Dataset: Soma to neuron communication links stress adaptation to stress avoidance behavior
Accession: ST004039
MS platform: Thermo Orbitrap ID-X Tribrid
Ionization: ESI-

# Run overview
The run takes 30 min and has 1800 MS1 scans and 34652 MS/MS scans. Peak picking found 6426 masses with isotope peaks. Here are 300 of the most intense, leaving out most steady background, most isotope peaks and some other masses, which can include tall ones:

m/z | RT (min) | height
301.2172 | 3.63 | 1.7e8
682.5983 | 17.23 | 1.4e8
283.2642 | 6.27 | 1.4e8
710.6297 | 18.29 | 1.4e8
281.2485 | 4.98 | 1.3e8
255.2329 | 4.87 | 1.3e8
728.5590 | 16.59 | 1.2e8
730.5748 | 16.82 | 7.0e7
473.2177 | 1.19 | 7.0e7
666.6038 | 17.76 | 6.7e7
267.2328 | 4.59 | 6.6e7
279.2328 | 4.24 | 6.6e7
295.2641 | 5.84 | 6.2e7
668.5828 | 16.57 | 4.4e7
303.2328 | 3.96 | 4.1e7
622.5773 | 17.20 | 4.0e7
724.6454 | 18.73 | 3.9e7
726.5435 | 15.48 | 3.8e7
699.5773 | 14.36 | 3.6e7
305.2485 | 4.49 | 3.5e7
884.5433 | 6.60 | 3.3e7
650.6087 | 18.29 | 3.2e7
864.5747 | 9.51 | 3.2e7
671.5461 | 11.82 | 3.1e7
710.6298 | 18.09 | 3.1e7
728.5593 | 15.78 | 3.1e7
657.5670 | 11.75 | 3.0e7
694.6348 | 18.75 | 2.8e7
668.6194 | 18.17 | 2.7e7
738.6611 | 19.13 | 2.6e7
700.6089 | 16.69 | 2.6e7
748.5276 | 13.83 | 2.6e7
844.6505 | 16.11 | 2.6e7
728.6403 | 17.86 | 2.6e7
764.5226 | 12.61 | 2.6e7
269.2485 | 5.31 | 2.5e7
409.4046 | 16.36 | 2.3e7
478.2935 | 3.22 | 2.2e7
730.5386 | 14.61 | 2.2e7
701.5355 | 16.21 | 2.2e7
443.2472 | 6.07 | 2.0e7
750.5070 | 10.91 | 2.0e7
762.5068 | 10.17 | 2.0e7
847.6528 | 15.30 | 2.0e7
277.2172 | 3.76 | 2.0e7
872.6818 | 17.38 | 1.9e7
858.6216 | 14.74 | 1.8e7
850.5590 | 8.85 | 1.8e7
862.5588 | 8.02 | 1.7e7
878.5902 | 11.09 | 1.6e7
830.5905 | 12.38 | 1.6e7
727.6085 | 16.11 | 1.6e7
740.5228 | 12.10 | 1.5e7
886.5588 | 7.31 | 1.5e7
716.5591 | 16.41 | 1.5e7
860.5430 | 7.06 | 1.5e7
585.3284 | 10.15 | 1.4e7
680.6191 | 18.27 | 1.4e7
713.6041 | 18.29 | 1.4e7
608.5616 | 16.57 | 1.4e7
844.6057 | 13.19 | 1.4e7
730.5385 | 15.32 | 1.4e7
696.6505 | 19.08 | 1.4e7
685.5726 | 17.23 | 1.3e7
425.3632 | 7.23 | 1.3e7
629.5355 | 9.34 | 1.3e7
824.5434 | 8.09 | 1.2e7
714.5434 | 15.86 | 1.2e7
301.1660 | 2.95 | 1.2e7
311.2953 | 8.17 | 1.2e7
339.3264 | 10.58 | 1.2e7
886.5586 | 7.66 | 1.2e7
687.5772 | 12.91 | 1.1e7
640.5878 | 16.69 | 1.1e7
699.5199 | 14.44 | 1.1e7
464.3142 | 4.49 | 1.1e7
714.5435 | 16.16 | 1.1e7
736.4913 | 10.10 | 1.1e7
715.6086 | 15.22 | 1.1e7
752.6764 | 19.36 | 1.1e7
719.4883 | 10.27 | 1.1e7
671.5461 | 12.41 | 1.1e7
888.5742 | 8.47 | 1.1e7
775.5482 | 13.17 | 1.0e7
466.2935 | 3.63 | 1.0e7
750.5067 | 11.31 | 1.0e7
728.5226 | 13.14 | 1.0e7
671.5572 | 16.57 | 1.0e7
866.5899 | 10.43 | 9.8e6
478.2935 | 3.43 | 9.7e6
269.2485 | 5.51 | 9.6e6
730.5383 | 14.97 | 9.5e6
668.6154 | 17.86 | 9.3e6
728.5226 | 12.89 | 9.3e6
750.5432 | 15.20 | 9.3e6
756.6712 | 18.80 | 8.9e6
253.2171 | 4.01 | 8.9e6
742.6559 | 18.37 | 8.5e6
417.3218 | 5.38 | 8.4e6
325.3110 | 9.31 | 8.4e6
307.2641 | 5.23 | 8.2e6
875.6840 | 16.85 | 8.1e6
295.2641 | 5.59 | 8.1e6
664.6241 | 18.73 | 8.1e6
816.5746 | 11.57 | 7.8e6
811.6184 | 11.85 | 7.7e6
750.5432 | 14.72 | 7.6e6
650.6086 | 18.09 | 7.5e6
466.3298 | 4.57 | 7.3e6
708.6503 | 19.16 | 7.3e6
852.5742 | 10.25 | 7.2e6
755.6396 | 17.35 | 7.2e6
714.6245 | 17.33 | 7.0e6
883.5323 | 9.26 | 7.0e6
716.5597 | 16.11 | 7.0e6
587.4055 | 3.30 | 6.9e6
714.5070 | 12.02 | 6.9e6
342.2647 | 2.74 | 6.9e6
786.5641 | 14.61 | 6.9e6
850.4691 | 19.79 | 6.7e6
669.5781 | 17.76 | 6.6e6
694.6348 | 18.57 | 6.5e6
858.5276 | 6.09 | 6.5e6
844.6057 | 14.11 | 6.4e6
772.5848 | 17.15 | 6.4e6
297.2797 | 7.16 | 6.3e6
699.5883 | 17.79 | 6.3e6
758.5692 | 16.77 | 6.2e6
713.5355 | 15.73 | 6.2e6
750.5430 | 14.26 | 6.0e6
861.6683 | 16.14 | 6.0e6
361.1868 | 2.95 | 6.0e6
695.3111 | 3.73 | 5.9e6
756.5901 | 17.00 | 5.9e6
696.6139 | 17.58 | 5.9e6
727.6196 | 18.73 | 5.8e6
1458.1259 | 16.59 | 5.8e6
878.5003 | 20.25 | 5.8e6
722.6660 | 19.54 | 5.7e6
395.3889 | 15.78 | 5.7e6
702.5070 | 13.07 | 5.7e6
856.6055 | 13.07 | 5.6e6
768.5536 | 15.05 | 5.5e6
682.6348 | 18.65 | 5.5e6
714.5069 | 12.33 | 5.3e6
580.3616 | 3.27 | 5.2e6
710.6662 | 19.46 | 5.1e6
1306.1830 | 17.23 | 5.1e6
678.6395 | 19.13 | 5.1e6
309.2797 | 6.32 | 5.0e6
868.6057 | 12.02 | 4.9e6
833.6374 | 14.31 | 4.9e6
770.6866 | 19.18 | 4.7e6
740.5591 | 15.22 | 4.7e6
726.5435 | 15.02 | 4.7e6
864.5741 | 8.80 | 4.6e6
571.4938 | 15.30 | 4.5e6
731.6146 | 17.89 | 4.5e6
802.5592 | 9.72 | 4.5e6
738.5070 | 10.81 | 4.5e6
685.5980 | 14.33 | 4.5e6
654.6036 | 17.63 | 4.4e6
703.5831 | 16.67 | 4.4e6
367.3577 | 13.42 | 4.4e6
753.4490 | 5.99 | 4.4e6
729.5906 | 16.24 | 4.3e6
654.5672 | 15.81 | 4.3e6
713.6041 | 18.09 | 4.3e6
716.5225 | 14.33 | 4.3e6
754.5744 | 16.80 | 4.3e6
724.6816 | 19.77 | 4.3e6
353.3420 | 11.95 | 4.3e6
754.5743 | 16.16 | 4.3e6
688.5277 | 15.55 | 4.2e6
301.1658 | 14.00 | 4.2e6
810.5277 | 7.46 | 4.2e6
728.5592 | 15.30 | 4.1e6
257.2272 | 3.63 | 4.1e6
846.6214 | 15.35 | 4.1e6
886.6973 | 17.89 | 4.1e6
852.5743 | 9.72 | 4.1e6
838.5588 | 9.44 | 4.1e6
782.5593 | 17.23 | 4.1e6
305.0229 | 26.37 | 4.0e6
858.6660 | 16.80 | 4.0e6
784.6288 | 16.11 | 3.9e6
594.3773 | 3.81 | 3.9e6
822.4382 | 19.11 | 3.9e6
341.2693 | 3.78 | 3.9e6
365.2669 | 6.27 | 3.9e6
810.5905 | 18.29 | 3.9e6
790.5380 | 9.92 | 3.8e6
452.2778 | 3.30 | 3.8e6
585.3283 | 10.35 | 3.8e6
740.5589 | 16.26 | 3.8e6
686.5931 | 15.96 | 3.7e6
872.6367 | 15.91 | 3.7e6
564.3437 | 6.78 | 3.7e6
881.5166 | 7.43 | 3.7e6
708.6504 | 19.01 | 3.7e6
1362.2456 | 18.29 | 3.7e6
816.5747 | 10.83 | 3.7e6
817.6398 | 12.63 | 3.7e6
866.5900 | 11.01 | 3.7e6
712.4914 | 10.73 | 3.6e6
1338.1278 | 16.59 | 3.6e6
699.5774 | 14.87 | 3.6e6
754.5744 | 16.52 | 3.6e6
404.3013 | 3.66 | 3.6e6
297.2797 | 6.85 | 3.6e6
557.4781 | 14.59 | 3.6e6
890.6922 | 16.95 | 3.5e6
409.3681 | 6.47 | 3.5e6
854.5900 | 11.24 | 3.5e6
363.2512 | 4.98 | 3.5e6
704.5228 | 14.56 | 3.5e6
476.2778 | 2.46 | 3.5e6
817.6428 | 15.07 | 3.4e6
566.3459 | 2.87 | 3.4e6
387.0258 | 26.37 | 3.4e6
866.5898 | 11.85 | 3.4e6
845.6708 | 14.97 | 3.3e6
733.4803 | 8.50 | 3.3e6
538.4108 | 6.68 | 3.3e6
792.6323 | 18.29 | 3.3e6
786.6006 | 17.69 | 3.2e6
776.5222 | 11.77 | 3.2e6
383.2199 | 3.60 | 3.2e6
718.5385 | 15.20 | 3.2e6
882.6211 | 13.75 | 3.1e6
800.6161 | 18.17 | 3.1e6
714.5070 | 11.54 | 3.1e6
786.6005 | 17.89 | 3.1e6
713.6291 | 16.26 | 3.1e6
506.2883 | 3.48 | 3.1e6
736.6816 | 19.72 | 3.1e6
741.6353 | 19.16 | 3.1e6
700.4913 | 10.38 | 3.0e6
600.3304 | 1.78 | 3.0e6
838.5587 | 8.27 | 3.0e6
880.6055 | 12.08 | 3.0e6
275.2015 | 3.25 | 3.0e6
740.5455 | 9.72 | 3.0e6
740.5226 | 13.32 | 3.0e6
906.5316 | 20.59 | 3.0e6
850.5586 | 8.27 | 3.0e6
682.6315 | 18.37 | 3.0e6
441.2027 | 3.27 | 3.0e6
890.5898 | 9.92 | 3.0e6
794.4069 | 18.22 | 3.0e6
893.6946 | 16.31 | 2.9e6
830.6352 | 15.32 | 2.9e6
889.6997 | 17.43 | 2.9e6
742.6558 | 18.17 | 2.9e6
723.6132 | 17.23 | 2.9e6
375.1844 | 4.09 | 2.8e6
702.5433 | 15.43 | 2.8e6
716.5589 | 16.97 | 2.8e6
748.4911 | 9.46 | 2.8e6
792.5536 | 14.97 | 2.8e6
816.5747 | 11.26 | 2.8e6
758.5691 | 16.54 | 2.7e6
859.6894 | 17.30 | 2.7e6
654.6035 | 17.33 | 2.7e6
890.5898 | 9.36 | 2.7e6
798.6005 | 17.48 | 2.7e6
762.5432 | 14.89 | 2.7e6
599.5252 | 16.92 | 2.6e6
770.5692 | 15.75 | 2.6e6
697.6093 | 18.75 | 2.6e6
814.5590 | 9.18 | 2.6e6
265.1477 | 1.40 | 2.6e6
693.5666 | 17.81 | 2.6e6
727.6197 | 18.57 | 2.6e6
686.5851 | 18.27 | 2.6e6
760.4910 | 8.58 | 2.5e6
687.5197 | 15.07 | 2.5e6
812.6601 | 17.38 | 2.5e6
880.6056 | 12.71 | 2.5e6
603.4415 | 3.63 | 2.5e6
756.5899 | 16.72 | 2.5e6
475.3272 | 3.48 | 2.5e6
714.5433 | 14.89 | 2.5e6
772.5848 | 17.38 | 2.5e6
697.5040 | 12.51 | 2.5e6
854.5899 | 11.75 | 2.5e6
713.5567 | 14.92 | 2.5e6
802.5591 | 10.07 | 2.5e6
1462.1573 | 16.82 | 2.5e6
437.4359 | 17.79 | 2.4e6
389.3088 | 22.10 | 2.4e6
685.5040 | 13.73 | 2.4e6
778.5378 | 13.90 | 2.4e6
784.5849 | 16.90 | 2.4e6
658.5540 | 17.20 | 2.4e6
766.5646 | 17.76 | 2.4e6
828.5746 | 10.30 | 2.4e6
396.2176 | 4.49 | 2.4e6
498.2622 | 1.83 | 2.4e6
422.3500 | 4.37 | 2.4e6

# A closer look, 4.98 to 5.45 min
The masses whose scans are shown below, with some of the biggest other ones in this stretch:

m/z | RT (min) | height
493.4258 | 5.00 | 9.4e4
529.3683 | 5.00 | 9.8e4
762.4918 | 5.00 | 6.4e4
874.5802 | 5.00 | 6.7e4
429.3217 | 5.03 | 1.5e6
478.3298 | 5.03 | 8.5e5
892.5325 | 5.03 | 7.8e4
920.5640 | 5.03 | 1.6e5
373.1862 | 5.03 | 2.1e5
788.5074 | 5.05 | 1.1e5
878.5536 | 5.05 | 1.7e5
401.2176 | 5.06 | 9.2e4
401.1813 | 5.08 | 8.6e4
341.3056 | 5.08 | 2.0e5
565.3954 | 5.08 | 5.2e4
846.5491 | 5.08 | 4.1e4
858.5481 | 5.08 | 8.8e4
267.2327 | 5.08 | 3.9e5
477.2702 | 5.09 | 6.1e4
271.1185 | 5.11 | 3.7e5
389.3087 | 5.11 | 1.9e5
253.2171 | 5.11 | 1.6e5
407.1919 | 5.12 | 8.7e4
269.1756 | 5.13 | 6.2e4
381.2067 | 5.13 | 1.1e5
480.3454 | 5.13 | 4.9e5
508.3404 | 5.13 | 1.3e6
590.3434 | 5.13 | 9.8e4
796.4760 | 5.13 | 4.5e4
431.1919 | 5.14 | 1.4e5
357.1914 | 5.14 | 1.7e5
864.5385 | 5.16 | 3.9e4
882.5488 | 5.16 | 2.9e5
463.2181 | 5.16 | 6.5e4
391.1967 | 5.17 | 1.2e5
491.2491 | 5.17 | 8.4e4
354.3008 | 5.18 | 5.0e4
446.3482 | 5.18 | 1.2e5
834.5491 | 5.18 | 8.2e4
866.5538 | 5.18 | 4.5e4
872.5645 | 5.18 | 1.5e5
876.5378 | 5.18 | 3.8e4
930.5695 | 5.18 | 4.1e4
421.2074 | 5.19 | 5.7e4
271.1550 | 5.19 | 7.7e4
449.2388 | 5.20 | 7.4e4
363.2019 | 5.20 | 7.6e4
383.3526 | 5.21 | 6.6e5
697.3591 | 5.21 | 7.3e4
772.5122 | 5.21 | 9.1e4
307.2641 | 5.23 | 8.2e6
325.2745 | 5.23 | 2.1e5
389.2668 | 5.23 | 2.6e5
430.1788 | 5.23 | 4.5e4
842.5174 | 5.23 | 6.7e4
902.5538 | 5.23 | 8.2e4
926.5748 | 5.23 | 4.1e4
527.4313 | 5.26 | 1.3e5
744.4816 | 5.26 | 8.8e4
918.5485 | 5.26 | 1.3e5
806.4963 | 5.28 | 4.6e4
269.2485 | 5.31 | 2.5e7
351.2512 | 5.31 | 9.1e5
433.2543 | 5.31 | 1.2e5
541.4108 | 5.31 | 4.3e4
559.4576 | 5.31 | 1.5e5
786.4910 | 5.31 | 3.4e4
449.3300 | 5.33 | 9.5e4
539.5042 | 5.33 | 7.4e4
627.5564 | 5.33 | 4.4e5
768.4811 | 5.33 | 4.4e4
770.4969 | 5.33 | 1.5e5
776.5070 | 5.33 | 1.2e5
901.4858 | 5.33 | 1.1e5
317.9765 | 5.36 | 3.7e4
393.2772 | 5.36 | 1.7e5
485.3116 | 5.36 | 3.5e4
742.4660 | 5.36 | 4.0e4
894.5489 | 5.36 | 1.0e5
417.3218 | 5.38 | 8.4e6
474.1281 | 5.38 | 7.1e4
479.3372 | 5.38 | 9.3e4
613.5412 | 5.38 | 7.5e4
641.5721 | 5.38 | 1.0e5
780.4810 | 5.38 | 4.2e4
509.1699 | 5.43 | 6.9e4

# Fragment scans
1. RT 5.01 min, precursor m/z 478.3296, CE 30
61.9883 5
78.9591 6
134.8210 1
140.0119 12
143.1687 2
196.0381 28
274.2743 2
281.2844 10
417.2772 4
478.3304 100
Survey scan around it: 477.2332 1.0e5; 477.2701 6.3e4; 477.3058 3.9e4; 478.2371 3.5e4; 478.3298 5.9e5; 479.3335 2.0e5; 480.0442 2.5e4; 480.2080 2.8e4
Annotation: The ion is C24H49NO6P-. Estimated probability 0.99.
Fragment ions:
  78.9591 = O3P-
  140.0119 = C2H7NO4P-
  196.0381 = C5H11NO5P-
  274.2743 = C16H36NO2-
  281.2844 = C19H37O- loss of C5H12NO5P
  417.2772 = C22H42O5P- loss of C2H7NO
  478.3304 = precursor

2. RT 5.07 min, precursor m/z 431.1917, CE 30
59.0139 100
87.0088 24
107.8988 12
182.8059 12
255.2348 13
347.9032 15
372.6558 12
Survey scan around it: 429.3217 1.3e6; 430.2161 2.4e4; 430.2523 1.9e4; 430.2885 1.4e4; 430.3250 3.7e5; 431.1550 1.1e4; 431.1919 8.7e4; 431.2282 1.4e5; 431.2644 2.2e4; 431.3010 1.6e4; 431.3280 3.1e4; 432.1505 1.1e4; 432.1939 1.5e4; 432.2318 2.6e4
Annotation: Best ion formula, uncertain: C20H31O10-. Estimated probability 0.70. The spectrum may be mixed.
Fragment ions:
  59.0139 = C2H3O2-
  87.0088 = C3H3O3-

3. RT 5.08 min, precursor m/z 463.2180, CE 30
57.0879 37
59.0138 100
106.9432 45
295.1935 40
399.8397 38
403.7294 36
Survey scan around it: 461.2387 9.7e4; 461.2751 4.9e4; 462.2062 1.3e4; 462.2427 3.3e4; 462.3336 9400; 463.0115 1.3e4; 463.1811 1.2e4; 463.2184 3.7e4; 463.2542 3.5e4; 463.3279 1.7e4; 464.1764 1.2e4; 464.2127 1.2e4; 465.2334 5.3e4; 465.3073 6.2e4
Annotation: Best ion formula, uncertain: C21H35O11-. A better scan would help confirm this. Some main peaks are unassigned, so the spectrum may be mixed. The spectrum may be mixed.

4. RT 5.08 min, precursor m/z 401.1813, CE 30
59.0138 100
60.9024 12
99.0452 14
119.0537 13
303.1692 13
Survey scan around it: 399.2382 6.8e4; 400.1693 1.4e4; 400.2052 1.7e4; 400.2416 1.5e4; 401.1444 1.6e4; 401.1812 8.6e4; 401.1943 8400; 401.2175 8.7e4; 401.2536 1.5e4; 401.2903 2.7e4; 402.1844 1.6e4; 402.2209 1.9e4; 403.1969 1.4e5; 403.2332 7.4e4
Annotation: Best ion formula, uncertain: C19H29O9-. Estimated probability 0.87. The spectrum may be mixed.
Fragment ions:
  59.0138 = C2H3O2-
  99.0452 = C5H7O2-

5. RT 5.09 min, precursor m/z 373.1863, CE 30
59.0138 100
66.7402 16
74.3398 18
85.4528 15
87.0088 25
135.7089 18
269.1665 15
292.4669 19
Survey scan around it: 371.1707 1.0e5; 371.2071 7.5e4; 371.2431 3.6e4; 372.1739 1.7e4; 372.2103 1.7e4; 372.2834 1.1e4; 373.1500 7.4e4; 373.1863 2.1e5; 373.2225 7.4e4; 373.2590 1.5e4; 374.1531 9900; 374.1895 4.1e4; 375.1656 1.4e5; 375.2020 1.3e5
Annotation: The ion is C18H29O8-. Estimated probability 0.91.
Fragment ions:
  59.0138 = C2H3O2-
  87.0088 = C3H3O3-

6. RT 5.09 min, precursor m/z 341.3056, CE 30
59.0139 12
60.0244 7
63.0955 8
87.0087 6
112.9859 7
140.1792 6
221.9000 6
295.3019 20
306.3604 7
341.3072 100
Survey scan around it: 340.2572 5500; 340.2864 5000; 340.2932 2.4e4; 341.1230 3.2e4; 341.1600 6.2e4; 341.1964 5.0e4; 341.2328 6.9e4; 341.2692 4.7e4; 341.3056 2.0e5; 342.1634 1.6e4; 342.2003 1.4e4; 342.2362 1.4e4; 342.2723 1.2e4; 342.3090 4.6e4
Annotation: The ion is C21H41O3-. The spectrum may be mixed.

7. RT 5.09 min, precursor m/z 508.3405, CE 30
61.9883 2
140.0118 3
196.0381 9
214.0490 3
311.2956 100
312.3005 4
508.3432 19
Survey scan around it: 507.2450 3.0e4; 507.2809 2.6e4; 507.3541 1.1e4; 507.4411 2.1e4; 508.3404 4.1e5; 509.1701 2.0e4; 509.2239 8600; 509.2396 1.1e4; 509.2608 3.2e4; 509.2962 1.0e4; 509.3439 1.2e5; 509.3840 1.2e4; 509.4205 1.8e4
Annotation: Fragments are those of a lysophosphatidylethanolamine. Mass fits LPE 20:0, C25H52NO7P, as [M-H]-.
Fragment ions:
  196.0381 = C5H11NO5P-
  311.2956 = C20H39O2- loss of C5H12NO5P
  508.3432 = precursor

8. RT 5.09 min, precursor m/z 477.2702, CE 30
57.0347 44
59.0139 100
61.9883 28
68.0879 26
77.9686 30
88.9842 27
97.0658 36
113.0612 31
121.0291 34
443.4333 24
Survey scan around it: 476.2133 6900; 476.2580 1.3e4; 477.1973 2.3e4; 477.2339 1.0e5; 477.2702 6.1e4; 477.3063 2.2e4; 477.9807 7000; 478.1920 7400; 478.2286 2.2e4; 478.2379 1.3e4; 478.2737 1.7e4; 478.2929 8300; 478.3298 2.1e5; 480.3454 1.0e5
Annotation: Formula candidates: C23H41O10-, score 0.77; C24H37N4O6-, score 0.09. If C23H41O10-: assigned product ions: 121.0291 C7H5O2-, 113.0612 C6H9O2-, 97.0658 C6H9O-, 59.0139 C2H3O2-, 57.0347 C3H5O-. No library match. The spectrum may be mixed.

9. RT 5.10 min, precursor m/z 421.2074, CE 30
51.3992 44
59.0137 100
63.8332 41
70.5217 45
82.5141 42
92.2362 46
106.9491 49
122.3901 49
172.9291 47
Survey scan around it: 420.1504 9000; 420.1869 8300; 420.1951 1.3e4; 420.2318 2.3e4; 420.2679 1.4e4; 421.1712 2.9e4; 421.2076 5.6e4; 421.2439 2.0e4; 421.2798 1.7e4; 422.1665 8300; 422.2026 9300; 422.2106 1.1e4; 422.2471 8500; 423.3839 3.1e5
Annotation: Best ion formula, uncertain: C19H33O10-. Some main peaks are unassigned, so the spectrum may be mixed. The spectrum may be mixed.

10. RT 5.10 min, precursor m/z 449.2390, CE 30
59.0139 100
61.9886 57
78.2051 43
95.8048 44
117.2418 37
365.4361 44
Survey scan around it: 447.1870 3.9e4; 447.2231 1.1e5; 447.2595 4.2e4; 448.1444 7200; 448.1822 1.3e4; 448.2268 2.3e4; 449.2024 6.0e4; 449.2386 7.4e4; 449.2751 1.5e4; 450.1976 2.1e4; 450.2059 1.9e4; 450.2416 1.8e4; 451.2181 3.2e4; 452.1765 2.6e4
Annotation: The ion is C21H37O10-. This ion alone may not settle the call. Some main peaks are unassigned, so the spectrum may be mixed. The spectrum may be mixed.

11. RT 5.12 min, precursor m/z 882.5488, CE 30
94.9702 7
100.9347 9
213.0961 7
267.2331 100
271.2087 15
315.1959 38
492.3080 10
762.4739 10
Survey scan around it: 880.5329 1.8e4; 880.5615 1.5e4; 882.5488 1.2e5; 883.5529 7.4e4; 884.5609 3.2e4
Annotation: [M+HCOO]- of C46H80NO10P; a weak lead is CCCCCCC=CCCCCCCCCCC(=O)OCC(COP(=O)([O-])OCC[N+](C)(C)C)OC(=O)CCCC=CCC1C=CC(=O)C1C=CC(O)CCCCC or something close to it. A better scan would help confirm this. Estimated probability 0.51.
Fragment ions:
  267.2331 = C17H31O2-
  315.1959 = C20H27O3-
  492.3080 = C24H47NO7P-

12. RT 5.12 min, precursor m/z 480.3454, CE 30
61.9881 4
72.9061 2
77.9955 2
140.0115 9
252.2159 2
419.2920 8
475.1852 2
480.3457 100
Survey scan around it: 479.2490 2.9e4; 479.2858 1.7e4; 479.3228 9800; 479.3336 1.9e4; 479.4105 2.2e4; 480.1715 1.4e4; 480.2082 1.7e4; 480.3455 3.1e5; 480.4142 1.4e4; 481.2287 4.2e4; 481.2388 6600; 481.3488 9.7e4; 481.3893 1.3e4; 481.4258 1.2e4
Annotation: Best ion formula, uncertain: C24H51NO6P-. Estimated probability 0.89.
Fragment ions:
  140.0115 = C2H7NO4P-
  419.2920 = C22H44O5P- loss of C2H7NO
  480.3457 = precursor

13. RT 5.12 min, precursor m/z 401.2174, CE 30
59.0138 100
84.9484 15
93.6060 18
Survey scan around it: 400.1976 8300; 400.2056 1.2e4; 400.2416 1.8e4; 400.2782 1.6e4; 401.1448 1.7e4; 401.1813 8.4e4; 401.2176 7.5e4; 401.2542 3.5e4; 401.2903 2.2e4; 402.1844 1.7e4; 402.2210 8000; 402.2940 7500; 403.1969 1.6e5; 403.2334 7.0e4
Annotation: The ion is C20H33O8-. A better scan would help confirm this. Estimated probability 0.98. The spectrum may be mixed.
Fragment ions:
  59.0138 = C2H3O2-

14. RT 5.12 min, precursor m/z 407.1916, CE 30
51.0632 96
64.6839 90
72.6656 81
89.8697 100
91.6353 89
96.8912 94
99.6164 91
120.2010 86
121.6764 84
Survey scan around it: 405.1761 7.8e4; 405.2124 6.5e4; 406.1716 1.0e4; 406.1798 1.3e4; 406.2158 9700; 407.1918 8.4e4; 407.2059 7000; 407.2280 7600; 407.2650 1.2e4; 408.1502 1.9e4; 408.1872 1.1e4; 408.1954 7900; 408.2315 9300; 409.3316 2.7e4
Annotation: Best ion formula, uncertain: C18H31O10-. A better scan would help confirm this. Some main peaks are unassigned, so the spectrum may be mixed.

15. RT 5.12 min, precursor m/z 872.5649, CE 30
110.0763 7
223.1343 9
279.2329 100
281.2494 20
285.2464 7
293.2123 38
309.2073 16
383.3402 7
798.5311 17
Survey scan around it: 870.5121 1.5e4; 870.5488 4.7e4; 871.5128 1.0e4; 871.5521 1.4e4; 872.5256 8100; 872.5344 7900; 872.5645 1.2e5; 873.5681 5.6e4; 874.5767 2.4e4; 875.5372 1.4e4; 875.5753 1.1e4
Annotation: Best ion formula, uncertain: C46H83NO12P-. Estimated probability 0.63.
Fragment ions:
  223.1343 = C13H19O3-
  279.2329 = C18H31O2-
  281.2494 = C18H33O2-
  293.2123 = C18H29O3-
  309.2073 = C18H29O4-

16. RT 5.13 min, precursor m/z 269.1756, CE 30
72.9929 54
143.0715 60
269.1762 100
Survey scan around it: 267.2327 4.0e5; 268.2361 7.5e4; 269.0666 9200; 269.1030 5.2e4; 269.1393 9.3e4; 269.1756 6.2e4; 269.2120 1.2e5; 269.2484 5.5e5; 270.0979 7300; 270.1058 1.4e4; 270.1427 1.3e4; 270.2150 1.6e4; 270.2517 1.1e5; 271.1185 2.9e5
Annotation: Best ion formula, uncertain: C15H25O4-. A better scan would help confirm this. Estimated probability 0.89. The spectrum may be mixed.
Fragment ions:
  72.9929 = C2HO3- loss of C13H24O
  143.0715 = C7H11O3- loss of C8H14O
  269.1762 = precursor

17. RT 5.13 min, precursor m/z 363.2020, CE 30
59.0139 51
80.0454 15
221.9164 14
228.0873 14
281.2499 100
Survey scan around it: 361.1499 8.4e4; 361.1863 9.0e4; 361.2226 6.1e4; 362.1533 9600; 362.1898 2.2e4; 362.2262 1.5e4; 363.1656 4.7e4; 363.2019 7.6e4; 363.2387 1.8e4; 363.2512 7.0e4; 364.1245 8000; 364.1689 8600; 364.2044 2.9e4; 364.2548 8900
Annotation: The ion is C17H31O8-. A better scan would help confirm this. Some main peaks are unassigned, so the spectrum may be mixed. The spectrum may be mixed.

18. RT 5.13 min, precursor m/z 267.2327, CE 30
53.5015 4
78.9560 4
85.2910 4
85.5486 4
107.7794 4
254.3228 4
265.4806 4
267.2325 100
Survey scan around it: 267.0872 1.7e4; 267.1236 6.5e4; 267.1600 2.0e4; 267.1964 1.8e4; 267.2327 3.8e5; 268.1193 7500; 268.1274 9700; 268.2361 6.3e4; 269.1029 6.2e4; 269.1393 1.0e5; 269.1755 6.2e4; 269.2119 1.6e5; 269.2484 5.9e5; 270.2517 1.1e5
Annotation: The ion is C17H31O2-. A better scan would help confirm this.

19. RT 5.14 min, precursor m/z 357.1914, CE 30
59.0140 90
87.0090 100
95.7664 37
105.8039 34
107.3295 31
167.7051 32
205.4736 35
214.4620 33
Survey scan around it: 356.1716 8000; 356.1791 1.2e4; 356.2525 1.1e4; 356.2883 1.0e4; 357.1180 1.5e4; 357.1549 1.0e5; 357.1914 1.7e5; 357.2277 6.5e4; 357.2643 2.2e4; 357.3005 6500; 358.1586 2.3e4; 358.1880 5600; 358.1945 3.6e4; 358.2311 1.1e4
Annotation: The ion is C18H29O7-. The spectrum may be mixed.

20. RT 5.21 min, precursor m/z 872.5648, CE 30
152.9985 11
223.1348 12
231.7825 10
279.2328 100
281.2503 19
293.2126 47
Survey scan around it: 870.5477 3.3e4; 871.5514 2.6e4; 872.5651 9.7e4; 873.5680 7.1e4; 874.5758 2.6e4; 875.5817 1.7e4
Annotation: Best ion formula, uncertain: C46H83NO12P-. Estimated probability 0.66.
Fragment ions:
  223.1348 = C13H19O3-
  279.2328 = C18H31O2-
  293.2126 = C18H29O3-

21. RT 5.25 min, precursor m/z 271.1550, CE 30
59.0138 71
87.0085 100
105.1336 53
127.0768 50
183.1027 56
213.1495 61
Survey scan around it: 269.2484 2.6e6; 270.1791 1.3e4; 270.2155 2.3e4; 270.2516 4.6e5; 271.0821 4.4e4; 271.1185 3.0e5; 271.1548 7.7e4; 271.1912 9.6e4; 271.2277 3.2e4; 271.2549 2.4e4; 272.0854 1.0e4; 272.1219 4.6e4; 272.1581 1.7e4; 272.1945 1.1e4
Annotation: The ion is C14H23O5-. A better scan would help confirm this. Estimated probability 0.95. The spectrum may be mixed.
Fragment ions:
  59.0138 = C2H3O2-
  87.0085 = C3H3O3- loss of C11H20O2
  127.0768 = C7H11O2- loss of C7H12O3
  183.1027 = C10H15O3- loss of C4H8O2
  213.1495 = C12H21O3- loss of C2H2O2

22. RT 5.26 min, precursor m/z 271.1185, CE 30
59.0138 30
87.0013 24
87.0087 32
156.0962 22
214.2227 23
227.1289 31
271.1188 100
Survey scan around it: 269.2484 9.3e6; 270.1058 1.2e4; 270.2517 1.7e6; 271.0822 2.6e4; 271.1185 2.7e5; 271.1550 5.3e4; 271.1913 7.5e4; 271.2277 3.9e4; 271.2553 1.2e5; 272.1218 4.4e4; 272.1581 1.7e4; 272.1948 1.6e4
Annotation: The ion is C13H19O6-. A better scan would help confirm this. Estimated probability 0.90. The spectrum may be mixed.
Fragment ions:
  59.0138 = C2H3O2-
  87.0087 = C3H3O3- loss of C10H16O3
  227.1289 = C12H19O4- loss of CO2
  271.1188 = precursor

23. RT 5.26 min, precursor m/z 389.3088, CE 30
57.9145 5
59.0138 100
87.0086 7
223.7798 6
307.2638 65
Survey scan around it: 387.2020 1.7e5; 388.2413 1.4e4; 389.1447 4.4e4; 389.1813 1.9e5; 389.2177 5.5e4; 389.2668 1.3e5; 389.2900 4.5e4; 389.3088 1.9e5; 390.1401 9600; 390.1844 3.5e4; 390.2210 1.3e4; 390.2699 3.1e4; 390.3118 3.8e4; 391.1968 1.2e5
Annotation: Formula candidates: C22H45O3S-, score 0.78. The first would be C22H46O3S as [M-H]-. If C22H45O3S-: fragment formulas: 307.2638 C20H35O2-, 87.0086 C3H3O3-, 59.0138 C2H3O2-. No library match. The spectrum may be mixed.

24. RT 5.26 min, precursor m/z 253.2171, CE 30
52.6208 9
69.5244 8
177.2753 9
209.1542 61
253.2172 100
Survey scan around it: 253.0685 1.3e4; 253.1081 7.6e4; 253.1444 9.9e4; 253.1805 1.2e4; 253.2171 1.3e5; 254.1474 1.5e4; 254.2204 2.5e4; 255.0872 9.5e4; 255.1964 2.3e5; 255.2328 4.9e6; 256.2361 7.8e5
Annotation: The ion is C16H29O2-. A better scan would help confirm this. Estimated probability 0.98. The spectrum may be mixed.
Fragment ions:
  209.1542 = C13H21O2- loss of C3H8
  253.2172 = precursor

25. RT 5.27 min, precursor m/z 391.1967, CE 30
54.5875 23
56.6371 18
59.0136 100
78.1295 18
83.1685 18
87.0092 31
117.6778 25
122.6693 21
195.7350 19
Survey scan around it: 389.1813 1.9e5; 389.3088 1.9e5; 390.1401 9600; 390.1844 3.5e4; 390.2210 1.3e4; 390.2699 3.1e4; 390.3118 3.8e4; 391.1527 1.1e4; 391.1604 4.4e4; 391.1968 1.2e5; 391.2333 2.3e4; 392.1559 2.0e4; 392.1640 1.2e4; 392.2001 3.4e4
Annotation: Best ion formula, uncertain: C18H31O9-. Some main peaks are unassigned, so the spectrum may be mixed.

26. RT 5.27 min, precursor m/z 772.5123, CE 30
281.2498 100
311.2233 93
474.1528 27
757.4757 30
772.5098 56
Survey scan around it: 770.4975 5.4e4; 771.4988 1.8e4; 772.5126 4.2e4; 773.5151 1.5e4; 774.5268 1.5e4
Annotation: The ion is C41H75NO10P-.

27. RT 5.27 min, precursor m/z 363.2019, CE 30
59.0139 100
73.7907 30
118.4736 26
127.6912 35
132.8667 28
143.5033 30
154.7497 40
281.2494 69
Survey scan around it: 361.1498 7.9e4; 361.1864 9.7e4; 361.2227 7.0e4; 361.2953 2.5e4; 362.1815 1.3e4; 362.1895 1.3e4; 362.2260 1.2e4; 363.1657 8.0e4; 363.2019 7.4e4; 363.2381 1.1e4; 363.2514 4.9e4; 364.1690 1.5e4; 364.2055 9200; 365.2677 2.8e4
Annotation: Best ion formula, uncertain: C17H31O8-. Some main peaks are unassigned, so the spectrum may be mixed. The spectrum may be mixed.

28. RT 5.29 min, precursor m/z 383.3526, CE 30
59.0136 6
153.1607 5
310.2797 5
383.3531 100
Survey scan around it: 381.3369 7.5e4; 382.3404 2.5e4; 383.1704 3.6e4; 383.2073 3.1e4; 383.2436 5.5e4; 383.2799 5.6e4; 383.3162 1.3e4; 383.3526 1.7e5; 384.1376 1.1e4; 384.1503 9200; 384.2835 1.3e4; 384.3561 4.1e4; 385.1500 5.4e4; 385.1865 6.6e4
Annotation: Best ion formula, uncertain: C24H47O3-. May be an in-source fragment. The spectrum may be mixed.

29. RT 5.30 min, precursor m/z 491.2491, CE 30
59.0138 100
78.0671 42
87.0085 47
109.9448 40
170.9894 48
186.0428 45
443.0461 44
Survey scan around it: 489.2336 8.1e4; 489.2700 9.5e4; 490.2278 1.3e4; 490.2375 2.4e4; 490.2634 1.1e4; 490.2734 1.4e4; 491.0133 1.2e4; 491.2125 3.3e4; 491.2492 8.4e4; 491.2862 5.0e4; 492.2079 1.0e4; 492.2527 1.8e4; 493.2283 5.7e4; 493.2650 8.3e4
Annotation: The ion is C23H39O11-. This ion alone may not settle the call. Some main peaks are unassigned, so the spectrum may be mixed. The spectrum may be mixed.

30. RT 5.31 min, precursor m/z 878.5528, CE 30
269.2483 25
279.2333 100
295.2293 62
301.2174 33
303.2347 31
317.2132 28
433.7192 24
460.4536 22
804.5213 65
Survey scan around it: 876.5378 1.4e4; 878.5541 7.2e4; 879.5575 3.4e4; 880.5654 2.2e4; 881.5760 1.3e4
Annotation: Ion C48H81NO11P-, likely [M+CH3COO]- of C46H78NO9P; structure open.

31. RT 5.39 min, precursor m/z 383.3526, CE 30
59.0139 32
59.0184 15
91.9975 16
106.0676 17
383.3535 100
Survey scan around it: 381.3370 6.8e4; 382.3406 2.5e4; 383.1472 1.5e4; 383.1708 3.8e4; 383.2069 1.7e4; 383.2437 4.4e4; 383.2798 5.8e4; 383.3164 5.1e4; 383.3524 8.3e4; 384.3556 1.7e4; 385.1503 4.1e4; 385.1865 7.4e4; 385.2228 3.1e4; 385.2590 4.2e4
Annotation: Best ion formula, uncertain: C24H47O3-. The spectrum may be mixed.

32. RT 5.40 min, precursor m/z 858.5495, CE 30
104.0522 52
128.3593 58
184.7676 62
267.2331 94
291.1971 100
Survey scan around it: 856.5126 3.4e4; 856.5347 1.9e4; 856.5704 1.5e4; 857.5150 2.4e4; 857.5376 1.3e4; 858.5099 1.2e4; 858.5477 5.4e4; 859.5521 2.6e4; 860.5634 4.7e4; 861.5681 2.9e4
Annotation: Best ion formula, uncertain: C45H81NO12P-.
Fragment ions:
  267.2331 = C17H31O2-
  291.1971 = C18H27O3-

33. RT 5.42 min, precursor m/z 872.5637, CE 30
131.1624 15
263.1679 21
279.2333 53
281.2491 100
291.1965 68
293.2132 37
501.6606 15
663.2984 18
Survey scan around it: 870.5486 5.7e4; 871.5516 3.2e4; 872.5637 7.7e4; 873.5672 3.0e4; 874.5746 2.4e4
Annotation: Best ion formula, uncertain: C46H83NO12P-. Estimated probability 0.59.
Fragment ions:
  263.1679 = C19H21N-•
  279.2333 = C18H31O2-
  281.2491 = C18H33O2-
  291.1965 = C18H27O3-
Possible structures for C46H84NO12P [M-H]- (probability):
  CCCCCCC=CCCCCCCCCCC(=O)OC(COC(=O)CCCC=CCC1C(O)CC(O)OC1C=CC(O)CCCCC)COP(=O)([O-])OCC[N+](C)(C)C: 0.06
  CCCCCCC=CCCCCCCCCCC(=O)OCC(COP(=O)([O-])OCC[N+](C)(C)C)OC(=O)CCCCC(=O)CC1C(O)CC(O)C1C=CC(O)CCCCC: 0.06
  CCCCCCC=CCCCCCCCCCC(=O)OC(COC(=O)CCCCC(=O)CC1C(O)CC(O)C1C=CC(O)CCCCC)COP(=O)([O-])OCC[N+](C)(C)C: 0.04
  CCCCCCCCC=CCCCCCCCC(=O)OCC(COP(=O)([O-])OCC[N+](C)(C)C)OC(=O)CCCC=CCC1C(O)CC(O)OC1C=CC(O)CCCCC: 0.04
  other: 0.80

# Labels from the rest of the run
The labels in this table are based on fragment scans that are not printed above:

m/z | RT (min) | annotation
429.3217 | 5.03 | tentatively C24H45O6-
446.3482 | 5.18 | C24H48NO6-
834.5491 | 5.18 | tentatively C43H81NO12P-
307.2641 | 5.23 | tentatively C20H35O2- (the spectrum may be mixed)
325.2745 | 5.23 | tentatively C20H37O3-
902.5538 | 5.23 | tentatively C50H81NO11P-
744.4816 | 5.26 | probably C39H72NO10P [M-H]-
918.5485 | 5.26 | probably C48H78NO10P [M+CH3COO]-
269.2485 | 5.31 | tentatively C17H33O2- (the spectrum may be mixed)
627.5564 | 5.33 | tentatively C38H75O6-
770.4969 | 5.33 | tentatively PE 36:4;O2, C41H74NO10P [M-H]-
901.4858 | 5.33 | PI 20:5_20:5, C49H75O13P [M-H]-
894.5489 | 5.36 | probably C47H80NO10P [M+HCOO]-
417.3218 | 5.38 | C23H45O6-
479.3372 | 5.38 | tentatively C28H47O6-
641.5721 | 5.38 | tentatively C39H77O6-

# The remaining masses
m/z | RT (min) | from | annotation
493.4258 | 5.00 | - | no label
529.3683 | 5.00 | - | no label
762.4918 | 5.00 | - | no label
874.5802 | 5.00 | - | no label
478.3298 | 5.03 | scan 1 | C24H49NO6P-
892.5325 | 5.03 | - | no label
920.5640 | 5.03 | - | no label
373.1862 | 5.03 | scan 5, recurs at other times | C18H29O8- (perhaps background, or a peak's tail)
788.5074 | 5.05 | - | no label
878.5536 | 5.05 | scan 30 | probably C46H78NO9P [M+CH3COO]-
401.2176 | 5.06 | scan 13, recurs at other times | probably C20H33O8- (the spectrum may be mixed) (perhaps background, or a peak's tail)
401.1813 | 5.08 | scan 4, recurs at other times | tentatively C19H29O9- (the spectrum may be mixed) (perhaps background, or a peak's tail)
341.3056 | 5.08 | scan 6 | probably C21H41O3- (the spectrum may be mixed)
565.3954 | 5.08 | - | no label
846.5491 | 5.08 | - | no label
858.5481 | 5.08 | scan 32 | tentatively C45H81NO12P-
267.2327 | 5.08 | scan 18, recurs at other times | probably C17H31O2- (perhaps background, or a peak's tail)
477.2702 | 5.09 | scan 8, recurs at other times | no label (perhaps background, or a peak's tail)
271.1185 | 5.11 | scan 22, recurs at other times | probably C13H19O6- (the spectrum may be mixed) (perhaps background, or a peak's tail)
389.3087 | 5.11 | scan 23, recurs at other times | no label (perhaps background, or a peak's tail)
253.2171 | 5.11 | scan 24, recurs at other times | probably C16H29O2- (the spectrum may be mixed) (perhaps background, or a peak's tail)
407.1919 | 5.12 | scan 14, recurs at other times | tentatively C18H31O10- (the spectrum may be mixed) (perhaps background, or a peak's tail)
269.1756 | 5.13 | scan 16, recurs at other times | tentatively C15H25O4- (the spectrum may be mixed) (perhaps background, or a peak's tail)
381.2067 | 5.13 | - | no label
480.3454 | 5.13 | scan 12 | tentatively C24H51NO6P-
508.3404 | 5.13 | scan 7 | LPE 20:0, C25H52NO7P [M-H]-
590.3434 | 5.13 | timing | probably [M-H+CH3COONa]- of the molecule that gives 508.3404 (LPE 20:0)
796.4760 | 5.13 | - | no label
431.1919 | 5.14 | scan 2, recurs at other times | tentatively C20H31O10- (the spectrum may be mixed) (perhaps background, or a peak's tail)
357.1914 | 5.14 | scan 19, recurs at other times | probably C18H29O7- (the spectrum may be mixed) (perhaps background, or a peak's tail)
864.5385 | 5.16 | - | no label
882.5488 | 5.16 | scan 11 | tentatively CCCCCCC=CCCCCCCCCCC(=O)OCC(COP(=O)([O-])OCC[N+](C)(C)C)OC(=O)CCCC=CCC1C=CC(=O)C1C=CC(O)CCCCC or an isomer, C46H80NO10P [M+HCOO]-
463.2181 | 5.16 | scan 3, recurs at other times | tentatively C21H35O11- (the spectrum may be mixed) (perhaps background, or a peak's tail)
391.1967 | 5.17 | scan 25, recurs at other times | tentatively C18H31O9- (the spectrum may be mixed) (perhaps background, or a peak's tail)
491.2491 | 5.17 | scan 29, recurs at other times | probably C23H39O11- (the spectrum may be mixed) (perhaps background, or a peak's tail)
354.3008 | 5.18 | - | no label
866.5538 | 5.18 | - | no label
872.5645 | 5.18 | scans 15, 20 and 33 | tentatively C46H83NO12P-
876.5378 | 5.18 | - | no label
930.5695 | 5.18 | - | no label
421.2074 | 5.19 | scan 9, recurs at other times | tentatively C19H33O10- (the spectrum may be mixed) (perhaps background, or a peak's tail)
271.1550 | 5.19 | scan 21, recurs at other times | probably C14H23O5- (the spectrum may be mixed) (perhaps background, or a peak's tail)
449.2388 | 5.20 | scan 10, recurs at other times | probably C21H37O10- (the spectrum may be mixed) (perhaps background, or a peak's tail)
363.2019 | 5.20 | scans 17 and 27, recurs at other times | probably C17H31O8- (the spectrum may be mixed) (perhaps background, or a peak's tail)
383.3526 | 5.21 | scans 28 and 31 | tentatively C24H47O3- (the spectrum may be mixed)
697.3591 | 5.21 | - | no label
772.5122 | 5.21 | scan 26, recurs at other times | probably C41H75NO10P- (perhaps background, or a peak's tail)
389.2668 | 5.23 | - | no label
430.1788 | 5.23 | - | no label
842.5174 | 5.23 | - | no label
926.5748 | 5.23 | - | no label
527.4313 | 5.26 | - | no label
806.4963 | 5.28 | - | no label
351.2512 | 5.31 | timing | probably [M-H+CH3COONa]- of the molecule that gives 269.2485 (tentatively C17H34O2)
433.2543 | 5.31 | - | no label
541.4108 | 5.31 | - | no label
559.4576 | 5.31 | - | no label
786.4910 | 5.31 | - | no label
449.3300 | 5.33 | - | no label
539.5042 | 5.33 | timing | probably [2M-H]- of the molecule that gives 269.2485 (tentatively C17H34O2)
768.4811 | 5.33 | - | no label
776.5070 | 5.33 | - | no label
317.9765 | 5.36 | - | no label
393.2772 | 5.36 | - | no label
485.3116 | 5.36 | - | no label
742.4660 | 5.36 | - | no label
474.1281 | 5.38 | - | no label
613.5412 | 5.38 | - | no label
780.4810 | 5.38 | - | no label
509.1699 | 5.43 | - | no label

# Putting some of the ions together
- At 5.13 min, 2 masses probably come from one molecule, LPE 20:0 (C25H52NO7P): 508.3404 [M-H]- and 590.3434 [M-H+CH3COONa]-.
- At 5.31 min, 3 masses probably come from one molecule, C17H34O2: 269.2485 [M-H]-, 351.2512 [M-H+CH3COONa]- and 539.5042 [2M-H]-.